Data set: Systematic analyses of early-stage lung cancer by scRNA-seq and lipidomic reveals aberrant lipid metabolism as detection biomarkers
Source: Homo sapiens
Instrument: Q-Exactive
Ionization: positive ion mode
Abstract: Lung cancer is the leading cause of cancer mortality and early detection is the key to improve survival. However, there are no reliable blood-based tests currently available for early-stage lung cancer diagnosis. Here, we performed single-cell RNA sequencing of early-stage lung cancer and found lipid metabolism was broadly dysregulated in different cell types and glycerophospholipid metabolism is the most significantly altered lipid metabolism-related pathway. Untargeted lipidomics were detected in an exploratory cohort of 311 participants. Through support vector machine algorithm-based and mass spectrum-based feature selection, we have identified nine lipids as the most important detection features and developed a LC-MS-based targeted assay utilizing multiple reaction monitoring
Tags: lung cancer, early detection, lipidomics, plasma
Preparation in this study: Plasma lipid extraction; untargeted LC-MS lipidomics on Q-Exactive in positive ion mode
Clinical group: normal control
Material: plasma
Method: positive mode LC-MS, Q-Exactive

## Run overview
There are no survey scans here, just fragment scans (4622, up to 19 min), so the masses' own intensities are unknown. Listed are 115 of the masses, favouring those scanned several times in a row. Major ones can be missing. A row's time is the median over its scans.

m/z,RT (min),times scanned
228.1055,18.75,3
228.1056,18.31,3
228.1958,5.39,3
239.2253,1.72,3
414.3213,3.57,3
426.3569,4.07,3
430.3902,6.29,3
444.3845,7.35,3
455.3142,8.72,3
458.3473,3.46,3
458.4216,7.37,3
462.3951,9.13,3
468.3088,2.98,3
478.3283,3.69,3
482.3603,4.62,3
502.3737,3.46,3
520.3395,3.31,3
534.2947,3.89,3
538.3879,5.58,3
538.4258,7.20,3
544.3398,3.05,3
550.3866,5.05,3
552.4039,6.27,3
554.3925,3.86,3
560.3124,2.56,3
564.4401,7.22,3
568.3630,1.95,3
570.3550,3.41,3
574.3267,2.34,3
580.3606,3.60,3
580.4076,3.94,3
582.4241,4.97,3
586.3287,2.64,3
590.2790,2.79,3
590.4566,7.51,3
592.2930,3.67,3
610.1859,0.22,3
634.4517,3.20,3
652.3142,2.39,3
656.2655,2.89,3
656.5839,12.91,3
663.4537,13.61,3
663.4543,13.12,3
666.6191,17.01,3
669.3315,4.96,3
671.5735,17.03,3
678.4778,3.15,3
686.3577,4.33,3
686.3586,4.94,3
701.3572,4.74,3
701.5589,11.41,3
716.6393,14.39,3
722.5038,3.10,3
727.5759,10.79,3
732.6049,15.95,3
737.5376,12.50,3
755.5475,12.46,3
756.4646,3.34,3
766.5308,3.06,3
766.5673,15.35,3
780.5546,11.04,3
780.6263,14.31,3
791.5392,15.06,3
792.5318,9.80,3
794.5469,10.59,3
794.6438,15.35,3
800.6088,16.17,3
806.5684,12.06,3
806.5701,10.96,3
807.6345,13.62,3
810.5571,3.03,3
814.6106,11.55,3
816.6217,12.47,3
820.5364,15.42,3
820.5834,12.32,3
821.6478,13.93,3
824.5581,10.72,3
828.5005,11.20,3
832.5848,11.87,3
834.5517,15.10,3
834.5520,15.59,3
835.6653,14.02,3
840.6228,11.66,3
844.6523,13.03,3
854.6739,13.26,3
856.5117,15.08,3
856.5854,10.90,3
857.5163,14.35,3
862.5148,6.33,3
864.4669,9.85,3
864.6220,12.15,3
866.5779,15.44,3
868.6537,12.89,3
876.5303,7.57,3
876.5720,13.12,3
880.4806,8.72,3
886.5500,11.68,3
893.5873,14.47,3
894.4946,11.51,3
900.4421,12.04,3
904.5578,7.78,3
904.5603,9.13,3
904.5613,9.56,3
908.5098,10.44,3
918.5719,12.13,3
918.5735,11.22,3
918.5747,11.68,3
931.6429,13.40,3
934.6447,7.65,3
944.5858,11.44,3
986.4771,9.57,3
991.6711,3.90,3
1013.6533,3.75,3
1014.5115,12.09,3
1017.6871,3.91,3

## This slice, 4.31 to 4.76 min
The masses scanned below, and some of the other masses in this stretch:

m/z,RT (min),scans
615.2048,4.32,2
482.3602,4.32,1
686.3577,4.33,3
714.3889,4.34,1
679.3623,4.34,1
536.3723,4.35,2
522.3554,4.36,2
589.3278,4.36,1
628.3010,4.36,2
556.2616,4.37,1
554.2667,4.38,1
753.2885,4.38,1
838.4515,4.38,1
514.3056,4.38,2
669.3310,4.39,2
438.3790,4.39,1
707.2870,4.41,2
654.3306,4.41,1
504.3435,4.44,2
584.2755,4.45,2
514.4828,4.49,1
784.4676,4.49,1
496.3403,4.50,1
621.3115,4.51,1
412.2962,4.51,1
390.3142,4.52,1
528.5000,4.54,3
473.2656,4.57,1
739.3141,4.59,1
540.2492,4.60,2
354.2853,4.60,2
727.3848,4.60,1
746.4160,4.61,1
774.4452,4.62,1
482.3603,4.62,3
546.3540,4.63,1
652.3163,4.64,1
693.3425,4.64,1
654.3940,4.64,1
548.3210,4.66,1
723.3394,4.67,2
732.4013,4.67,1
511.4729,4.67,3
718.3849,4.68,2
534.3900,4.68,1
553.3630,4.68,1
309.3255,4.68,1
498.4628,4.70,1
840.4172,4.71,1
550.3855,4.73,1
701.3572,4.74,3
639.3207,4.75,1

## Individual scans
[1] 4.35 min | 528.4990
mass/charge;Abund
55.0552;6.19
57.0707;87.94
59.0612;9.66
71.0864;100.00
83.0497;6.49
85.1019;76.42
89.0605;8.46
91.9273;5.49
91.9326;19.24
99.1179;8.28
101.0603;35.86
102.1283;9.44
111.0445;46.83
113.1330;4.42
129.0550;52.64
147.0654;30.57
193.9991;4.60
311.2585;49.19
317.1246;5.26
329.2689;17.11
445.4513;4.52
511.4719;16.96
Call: Ion formula C32H66NO4+; adduct and structure open. Class: Fatty Acyls.
Annotated peaks: m/z 55.0552 C4H7+; m/z 57.0707 C4H9+; m/z 71.0864 C5H11+; m/z 83.0497 C5H7O+; m/z 85.1019 C6H13+; m/z 99.1179 C7H15+; m/z 101.0603 C5H9O2+; m/z 111.0445 C6H7O2+; m/z 113.1330 C8H17+; m/z 129.0550 C6H9O3+; m/z 147.0654 C6H11O4+; m/z 329.2689 C19H37O4+; m/z 511.4719 C32H63O4+

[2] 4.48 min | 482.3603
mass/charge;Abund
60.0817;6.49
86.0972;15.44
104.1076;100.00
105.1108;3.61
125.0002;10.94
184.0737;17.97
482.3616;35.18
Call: [M+H]+ of LPC O-16:0, C24H52NO6P; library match, given at the level the spectrum supports. (ether lysophosphatidylcholine).
Annotated peaks: m/z 60.0817 C3H10N+; m/z 86.0972 C5H12N+; m/z 104.1076 C5H14NO+; m/z 125.0002 C2H6O4P+; m/z 482.3616 C24H53NO6P+ precursor

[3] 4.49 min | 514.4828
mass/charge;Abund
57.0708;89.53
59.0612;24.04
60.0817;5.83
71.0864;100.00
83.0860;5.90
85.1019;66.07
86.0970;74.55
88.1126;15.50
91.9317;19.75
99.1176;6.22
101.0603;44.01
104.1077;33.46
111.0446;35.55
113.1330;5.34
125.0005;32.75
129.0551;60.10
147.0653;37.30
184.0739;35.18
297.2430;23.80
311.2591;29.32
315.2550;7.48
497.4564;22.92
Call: Neutral losses: NH3 to 497.4564. Tentative formulas, best first: C31H64NO4+, score 0.89. Assuming C31H64NO4+: peaks explained: 497.4564 C31H61O4+, 315.2550 C18H35O4+, 147.0653 C6H11O4+, 129.0551 C6H9O3+, 113.1330 C8H17+, 111.0446 C6H7O2+, 101.0603 C5H9O2+, 99.1176 C7H15+, 85.1019 C6H13+, 83.0860 C6H11+, 71.0864 C5H11+, 57.0708 C4H9+. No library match.

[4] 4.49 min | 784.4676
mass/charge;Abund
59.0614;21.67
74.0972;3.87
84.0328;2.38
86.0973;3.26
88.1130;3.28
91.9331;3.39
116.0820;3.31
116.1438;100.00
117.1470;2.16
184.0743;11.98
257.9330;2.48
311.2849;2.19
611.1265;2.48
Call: Low-mass fragments fit 116.1438 C7H18N+, 59.0614 C2H7N2+. No formula scored well. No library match.

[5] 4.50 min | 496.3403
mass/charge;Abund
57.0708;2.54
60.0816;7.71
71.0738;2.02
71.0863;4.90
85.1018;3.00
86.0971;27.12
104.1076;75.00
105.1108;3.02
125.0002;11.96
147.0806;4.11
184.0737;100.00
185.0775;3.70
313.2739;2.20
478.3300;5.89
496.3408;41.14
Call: Level 3: LPC 16:0 | C24H50NO7P | [M+H]+.
Annotated peaks: m/z 60.0816 C3H10N+; m/z 71.0863 C5H11+; m/z 86.0971 C5H12N+; m/z 104.1076 C5H14NO+; m/z 125.0002 C2H6O4P+; m/z 147.0806 C10H11O+; m/z 478.3300 C24H49NO6P+; m/z 496.3408 C24H51NO7P+ precursor

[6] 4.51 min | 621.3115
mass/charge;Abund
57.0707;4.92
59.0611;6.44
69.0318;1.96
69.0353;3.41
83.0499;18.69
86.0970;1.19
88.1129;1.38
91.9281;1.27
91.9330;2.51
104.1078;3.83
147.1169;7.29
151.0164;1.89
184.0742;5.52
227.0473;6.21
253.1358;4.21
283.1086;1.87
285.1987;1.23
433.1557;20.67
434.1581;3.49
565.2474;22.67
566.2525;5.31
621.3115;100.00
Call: Best ion formula, uncertain: C33H51O7P2+.
Annotated peaks: m/z 57.0707 C4H9+; m/z 83.0499 C5H7O+; m/z 147.1169 C11H15+; m/z 151.0164 C4H8O4P+; m/z 227.0473 C10H12O4P+; m/z 283.1086 C14H20O4P+; m/z 433.1557 C19H31O7P2+; m/z 565.2474 C29H43O7P2+; m/z 621.3115 C33H51O7P2+ precursor

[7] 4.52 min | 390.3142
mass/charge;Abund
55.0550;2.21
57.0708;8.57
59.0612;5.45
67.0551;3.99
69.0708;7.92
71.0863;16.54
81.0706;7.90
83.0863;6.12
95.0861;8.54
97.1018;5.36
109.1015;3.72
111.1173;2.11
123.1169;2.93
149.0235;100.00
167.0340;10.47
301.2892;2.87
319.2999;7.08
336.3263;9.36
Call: Low-mass fragments fit 97.1018 C7H13+, 95.0861 C7H11+, 83.0863 C6H11+, 81.0706 C6H9+, 71.0863 C5H11+, 69.0708 C5H9+, 59.0612 C2H7N2+, 57.0708 C4H9+. Tentative formulas, best first: C21H45NO3P+, score 0.30. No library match.

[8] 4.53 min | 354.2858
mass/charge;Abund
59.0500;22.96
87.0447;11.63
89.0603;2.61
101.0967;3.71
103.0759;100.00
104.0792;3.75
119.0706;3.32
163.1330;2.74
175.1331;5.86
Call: C17H40NO6+; most likely C17H36O6 as [M+NH4]+. No structure assigned. Class: Organooxygen compounds.
Annotated peaks: m/z 59.0500 C3H7O+; m/z 87.0447 C4H7O2+; m/z 103.0759 C5H11O2+; m/z 175.1331 C9H19O3+
Structure candidates for C17H36O6 [M+NH4]+, most likely first: CCCCOCCOCCOCOCCOCCOCCCC, p=0.42; other, p=0.58

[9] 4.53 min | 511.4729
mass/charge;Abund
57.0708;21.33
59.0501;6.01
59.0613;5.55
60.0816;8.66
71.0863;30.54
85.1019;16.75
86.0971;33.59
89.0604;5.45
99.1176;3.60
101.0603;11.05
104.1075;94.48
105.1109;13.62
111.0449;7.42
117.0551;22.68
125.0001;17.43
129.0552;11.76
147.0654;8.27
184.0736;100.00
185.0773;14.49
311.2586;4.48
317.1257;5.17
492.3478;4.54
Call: Low-mass fragments fit 117.0551 C5H9O3+, 104.1075 C5H14NO+, 89.0604 C4H9O2+, 86.0971 C5H12N+, 85.1019 C6H13+, 71.0863 C5H11+, 60.0816 C3H10N+, 59.0613 C2H7N2+, 59.0501 C3H7O+, 57.0708 C4H9+. Often a marker: 104.1075 (choline); isomers are possible. No formula scored well. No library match.

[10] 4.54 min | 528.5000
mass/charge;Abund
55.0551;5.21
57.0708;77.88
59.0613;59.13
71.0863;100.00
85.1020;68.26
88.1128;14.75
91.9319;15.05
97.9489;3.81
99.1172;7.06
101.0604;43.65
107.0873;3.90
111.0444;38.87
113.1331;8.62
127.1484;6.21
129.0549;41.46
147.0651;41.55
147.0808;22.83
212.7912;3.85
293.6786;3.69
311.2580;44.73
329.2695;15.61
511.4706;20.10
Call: Ion formula C32H66NO4+; adduct and structure open. Class: Fatty Acyls.
Annotated peaks: m/z 55.0551 C4H7+; m/z 57.0708 C4H9+; m/z 71.0863 C5H11+; m/z 85.1020 C6H13+; m/z 99.1172 C7H15+; m/z 101.0604 C5H9O2+; m/z 111.0444 C6H7O2+; m/z 113.1331 C8H17+; m/z 127.1484 C9H19+; m/z 129.0549 C6H9O3+; m/z 147.0651 C6H11O4+; m/z 147.0808 C10H11O+; m/z 329.2695 C19H37O4+; m/z 511.4706 C32H63O4+

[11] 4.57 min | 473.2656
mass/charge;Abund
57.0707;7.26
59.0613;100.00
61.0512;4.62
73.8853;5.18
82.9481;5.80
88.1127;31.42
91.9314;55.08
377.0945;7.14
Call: Low-mass fragments fit 88.1127 C5H14N+, 59.0613 C2H7N2+, 57.0707 C4H9+. No formula scored well. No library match.

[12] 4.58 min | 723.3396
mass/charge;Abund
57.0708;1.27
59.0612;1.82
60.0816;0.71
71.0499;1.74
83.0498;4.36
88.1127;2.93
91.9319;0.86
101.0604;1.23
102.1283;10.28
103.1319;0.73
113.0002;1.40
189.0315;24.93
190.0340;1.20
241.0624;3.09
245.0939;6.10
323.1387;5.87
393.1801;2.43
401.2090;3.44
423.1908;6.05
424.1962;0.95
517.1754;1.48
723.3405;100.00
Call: C35H58NaO10P2+; most likely C35H58O10P2 as [M+Na]+. No structure assigned. Another ion of the same compound would help confirm this.
Annotated peaks: m/z 57.0708 C4H9+; m/z 71.0499 C4H7O+; m/z 83.0498 C5H7O+; m/z 101.0604 C5H9O2+; m/z 723.3405 C35H58NaO10P2+ precursor

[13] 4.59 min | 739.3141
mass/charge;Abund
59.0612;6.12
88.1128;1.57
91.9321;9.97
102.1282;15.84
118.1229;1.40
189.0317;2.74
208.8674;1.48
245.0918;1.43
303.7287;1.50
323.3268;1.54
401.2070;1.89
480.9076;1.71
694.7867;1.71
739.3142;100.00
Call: Comes out with scan 12, and the two masses fit one molecule, C35H58O10P2, as [M+Na]+ there and [M+K]+ here. So this ion is probably C35H58KO10P2+.

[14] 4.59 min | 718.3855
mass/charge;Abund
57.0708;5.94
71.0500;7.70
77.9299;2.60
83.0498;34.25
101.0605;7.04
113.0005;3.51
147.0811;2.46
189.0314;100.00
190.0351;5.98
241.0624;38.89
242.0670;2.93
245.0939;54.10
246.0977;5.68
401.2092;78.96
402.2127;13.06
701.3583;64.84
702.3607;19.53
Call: Comes out with scan 12, and together they fit one molecule, C35H58O10P2, as [M+Na]+ there and [M+NH4]+ here. So this ion is probably C35H62NO10P2+.
Annotated peaks: m/z 57.0708 C4H9+; m/z 71.0500 C4H7O+; m/z 83.0498 C5H7O+; m/z 101.0605 C5H9O2+; m/z 189.0314 C7H10O4P+; m/z 241.0624 C11H14O4P+; m/z 245.0939 C11H18O4P+; m/z 401.2092 C20H34O6P+; m/z 701.3583 C35H59O10P2+
Structure candidates for C35H58O10P2 [M+NH4]+, most likely first: COP(=O)(OCC(CO)(CO)COP(=O)(OC)Oc1ccc(C(C)(C)C)cc1C(C)(C)C)Oc1ccc(C(C)(C)C)cc1C(C)(C)C (in silico), p=0.13; other, p=0.87

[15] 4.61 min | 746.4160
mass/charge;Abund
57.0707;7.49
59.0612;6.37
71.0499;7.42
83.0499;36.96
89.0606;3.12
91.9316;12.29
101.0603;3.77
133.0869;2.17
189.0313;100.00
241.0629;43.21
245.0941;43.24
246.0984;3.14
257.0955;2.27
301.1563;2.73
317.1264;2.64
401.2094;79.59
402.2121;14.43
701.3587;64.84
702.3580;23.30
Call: Neutral losses: C2H7N to 701.3587. Low-mass fragments fit 59.0612 C2H7N2+, 57.0707 C4H9+. No formula scored well. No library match.

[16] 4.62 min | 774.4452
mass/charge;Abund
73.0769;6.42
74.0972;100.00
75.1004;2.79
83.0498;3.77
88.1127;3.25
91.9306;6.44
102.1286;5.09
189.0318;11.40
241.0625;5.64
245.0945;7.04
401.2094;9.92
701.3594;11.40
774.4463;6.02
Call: Low-mass fragments fit 102.1286 C6H16N+, 74.0972 C4H12N+, 73.0769 C3H9N2+. No formula scored well. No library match.

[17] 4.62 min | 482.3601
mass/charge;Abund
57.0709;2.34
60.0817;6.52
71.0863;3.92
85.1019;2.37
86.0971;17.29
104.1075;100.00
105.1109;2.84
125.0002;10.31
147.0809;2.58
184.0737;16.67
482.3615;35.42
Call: LPC O-16:0, C24H52NO6P, [M+H]+ (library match). Compound class: ether lysophosphatidylcholine.
Annotated peaks: m/z 57.0709 C4H9+; m/z 60.0817 C3H10N+; m/z 71.0863 C5H11+; m/z 85.1019 C6H13+; m/z 86.0971 C5H12N+; m/z 104.1075 C5H14NO+; m/z 125.0002 C2H6O4P+; m/z 482.3615 C24H53NO6P+ precursor

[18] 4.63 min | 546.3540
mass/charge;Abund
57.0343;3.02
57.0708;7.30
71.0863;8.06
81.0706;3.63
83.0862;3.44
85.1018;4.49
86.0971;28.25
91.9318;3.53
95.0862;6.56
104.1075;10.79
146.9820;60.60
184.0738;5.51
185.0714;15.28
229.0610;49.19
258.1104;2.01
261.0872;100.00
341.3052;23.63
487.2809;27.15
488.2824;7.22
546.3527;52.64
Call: Probably LPC 18:0, C26H54NO7P, as [M+Na]+.
Annotated peaks: m/z 57.0708 C4H9+; m/z 71.0863 C5H11+; m/z 85.1018 C6H13+; m/z 86.0971 C5H12N+; m/z 95.0862 C7H11+; m/z 104.1075 C5H14NO+; m/z 146.9820 C2H5NaO4P+; m/z 229.0610 C8H15NaO4P+; m/z 261.0872 C9H19NaO5P+; m/z 341.3052 C21H41O3+; m/z 487.2809 C23H45NaO7P+; m/z 546.3527 C26H54NNaO7P+ precursor

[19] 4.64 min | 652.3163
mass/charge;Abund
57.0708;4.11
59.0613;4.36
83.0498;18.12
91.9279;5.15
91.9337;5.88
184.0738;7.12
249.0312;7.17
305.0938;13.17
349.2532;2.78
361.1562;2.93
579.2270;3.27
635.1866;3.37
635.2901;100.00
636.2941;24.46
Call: Neutral losses: NH3 to 635.2901. Tentative formulas, best first: C42H42N3O4+, score 0.16. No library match.

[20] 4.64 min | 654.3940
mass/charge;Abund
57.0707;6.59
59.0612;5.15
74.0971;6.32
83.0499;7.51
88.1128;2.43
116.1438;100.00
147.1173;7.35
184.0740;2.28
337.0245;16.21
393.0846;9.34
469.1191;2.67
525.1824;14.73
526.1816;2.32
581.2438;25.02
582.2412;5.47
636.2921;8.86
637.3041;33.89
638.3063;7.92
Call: Low-mass fragments fit 147.1173 C11H15+, 116.1438 C7H18N+, 74.0971 C4H12N+, 59.0612 C2H7N2+, 57.0707 C4H9+. No formula scored well. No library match.

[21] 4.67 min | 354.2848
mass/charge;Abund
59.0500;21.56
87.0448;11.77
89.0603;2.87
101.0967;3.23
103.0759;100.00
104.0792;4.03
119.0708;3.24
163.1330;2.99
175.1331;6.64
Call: C17H40NO6+; most likely C17H36O6 as [M+NH4]+. No structure assigned. Class: Organooxygen compounds.
Annotated peaks: m/z 59.0500 C3H7O+; m/z 87.0448 C4H7O2+; m/z 103.0759 C5H11O2+; m/z 175.1331 C9H19O3+
Structure candidates for C17H36O6 [M+NH4]+, most likely first: CCCCOCCOCCOCOCCOCCOCCCC, p=0.42; other, p=0.58

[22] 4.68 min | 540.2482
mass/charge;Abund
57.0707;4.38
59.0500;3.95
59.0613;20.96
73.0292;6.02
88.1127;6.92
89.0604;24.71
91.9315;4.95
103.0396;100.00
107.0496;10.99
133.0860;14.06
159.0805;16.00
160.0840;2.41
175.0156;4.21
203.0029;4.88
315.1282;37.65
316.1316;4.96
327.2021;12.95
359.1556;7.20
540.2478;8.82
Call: Best ion formula, uncertain: C25H44Cl2NO7+.
Annotated peaks: m/z 57.0707 C4H9+; m/z 73.0292 C3H5O2+; m/z 103.0396 C4H7O3+; m/z 107.0496 C7H7O+; m/z 159.0805 C11H11O+; m/z 175.0156 C7H8ClO3+; m/z 203.0029 C9H9Cl2O+; m/z 315.1282 C17H25Cl2O+; m/z 359.1556 C19H29Cl2O2+; m/z 540.2478 C25H44Cl2NO7+ precursor

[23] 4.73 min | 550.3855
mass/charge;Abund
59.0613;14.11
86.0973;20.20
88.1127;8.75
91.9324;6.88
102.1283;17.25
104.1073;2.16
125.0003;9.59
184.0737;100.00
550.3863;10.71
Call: Fragments are those of a lysophosphatidylcholine. Mass fits LPC 20:1, C28H56NO7P, as [M+H]+.
Annotated peaks: m/z 86.0973 C5H12N+; m/z 88.1127 C5H14N+; m/z 102.1283 C6H16N+; m/z 125.0003 C2H6O4P+; m/z 550.3863 C28H57NO7P+ precursor

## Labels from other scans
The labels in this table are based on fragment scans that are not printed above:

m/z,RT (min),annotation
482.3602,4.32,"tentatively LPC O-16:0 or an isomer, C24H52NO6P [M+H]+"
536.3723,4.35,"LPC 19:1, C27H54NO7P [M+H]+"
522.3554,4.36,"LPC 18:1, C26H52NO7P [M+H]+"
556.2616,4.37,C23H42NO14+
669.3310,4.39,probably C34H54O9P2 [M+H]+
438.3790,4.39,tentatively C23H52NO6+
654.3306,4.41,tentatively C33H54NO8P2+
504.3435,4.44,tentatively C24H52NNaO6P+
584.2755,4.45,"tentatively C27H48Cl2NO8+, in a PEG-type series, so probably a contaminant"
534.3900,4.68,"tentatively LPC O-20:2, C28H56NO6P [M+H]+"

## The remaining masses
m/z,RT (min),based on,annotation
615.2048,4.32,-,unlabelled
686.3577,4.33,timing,probably [M+NH4]+ of the molecule that gives 669.3310 (C34H54O9P2)
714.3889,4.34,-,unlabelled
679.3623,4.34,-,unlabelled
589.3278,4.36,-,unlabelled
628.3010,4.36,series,"probably an ethoxylated polymer, one of a series 44.026 Da apart in neutral mass"
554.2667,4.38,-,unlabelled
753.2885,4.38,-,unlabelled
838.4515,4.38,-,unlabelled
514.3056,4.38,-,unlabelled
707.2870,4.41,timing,probably [M+K]+ of the molecule that gives 669.3310 (C34H54O9P2)
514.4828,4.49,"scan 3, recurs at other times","unlabelled (perhaps background, or a peak's tail)"
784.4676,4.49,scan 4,unlabelled
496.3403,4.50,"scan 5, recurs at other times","LPC 16:0, C24H50NO7P [M+H]+ (perhaps background, or a peak's tail)"
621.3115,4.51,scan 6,tentatively C33H51O7P2+
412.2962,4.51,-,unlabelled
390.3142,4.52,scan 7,unlabelled
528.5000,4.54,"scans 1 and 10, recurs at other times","C32H66NO4+ (perhaps background, or a peak's tail)"
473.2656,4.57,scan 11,unlabelled
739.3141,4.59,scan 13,tentatively C35H58KO10P2+
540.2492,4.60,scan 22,"tentatively C25H44Cl2NO7+, in a PEG-type series, so probably a contaminant"
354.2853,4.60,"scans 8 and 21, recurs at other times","probably C17H36O6 [M+NH4]+ (perhaps background, or a peak's tail)"
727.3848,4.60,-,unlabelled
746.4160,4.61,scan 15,unlabelled
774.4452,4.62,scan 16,unlabelled
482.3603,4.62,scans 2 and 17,"putatively LPC O-16:0, C24H52NO6P [M+H]+"
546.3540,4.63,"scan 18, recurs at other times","likely LPC 18:0, C26H54NO7P [M+Na]+ (perhaps background, or a peak's tail)"
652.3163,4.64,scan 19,unlabelled
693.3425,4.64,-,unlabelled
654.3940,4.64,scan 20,unlabelled
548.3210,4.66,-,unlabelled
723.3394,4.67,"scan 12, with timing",probably [M+Na]+ of the molecule that gives 718.3849 (C35H58O10P2)
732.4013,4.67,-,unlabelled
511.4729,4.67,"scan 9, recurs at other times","unlabelled (perhaps background, or a peak's tail)"
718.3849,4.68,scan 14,probably C35H58O10P2 [M+NH4]+
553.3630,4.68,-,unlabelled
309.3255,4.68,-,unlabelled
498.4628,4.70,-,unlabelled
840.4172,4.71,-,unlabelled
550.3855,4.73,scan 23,"LPC 20:1, C28H56NO7P [M+H]+"
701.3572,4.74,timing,probably [M+H]+ of the molecule that gives 718.3849 (C35H58O10P2)
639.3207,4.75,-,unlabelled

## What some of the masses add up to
- At 4.39 min, 3 masses probably come from one molecule, C34H54O9P2: 669.3310 [M+H]+, 686.3577 [M+NH4]+ and 707.2870 [M+K]+.
- At 4.68 min, 3 masses probably come from one molecule, C35H58O10P2: 718.3849 [M+NH4]+, 701.3572 [M+H]+ and 723.3394 [M+Na]+.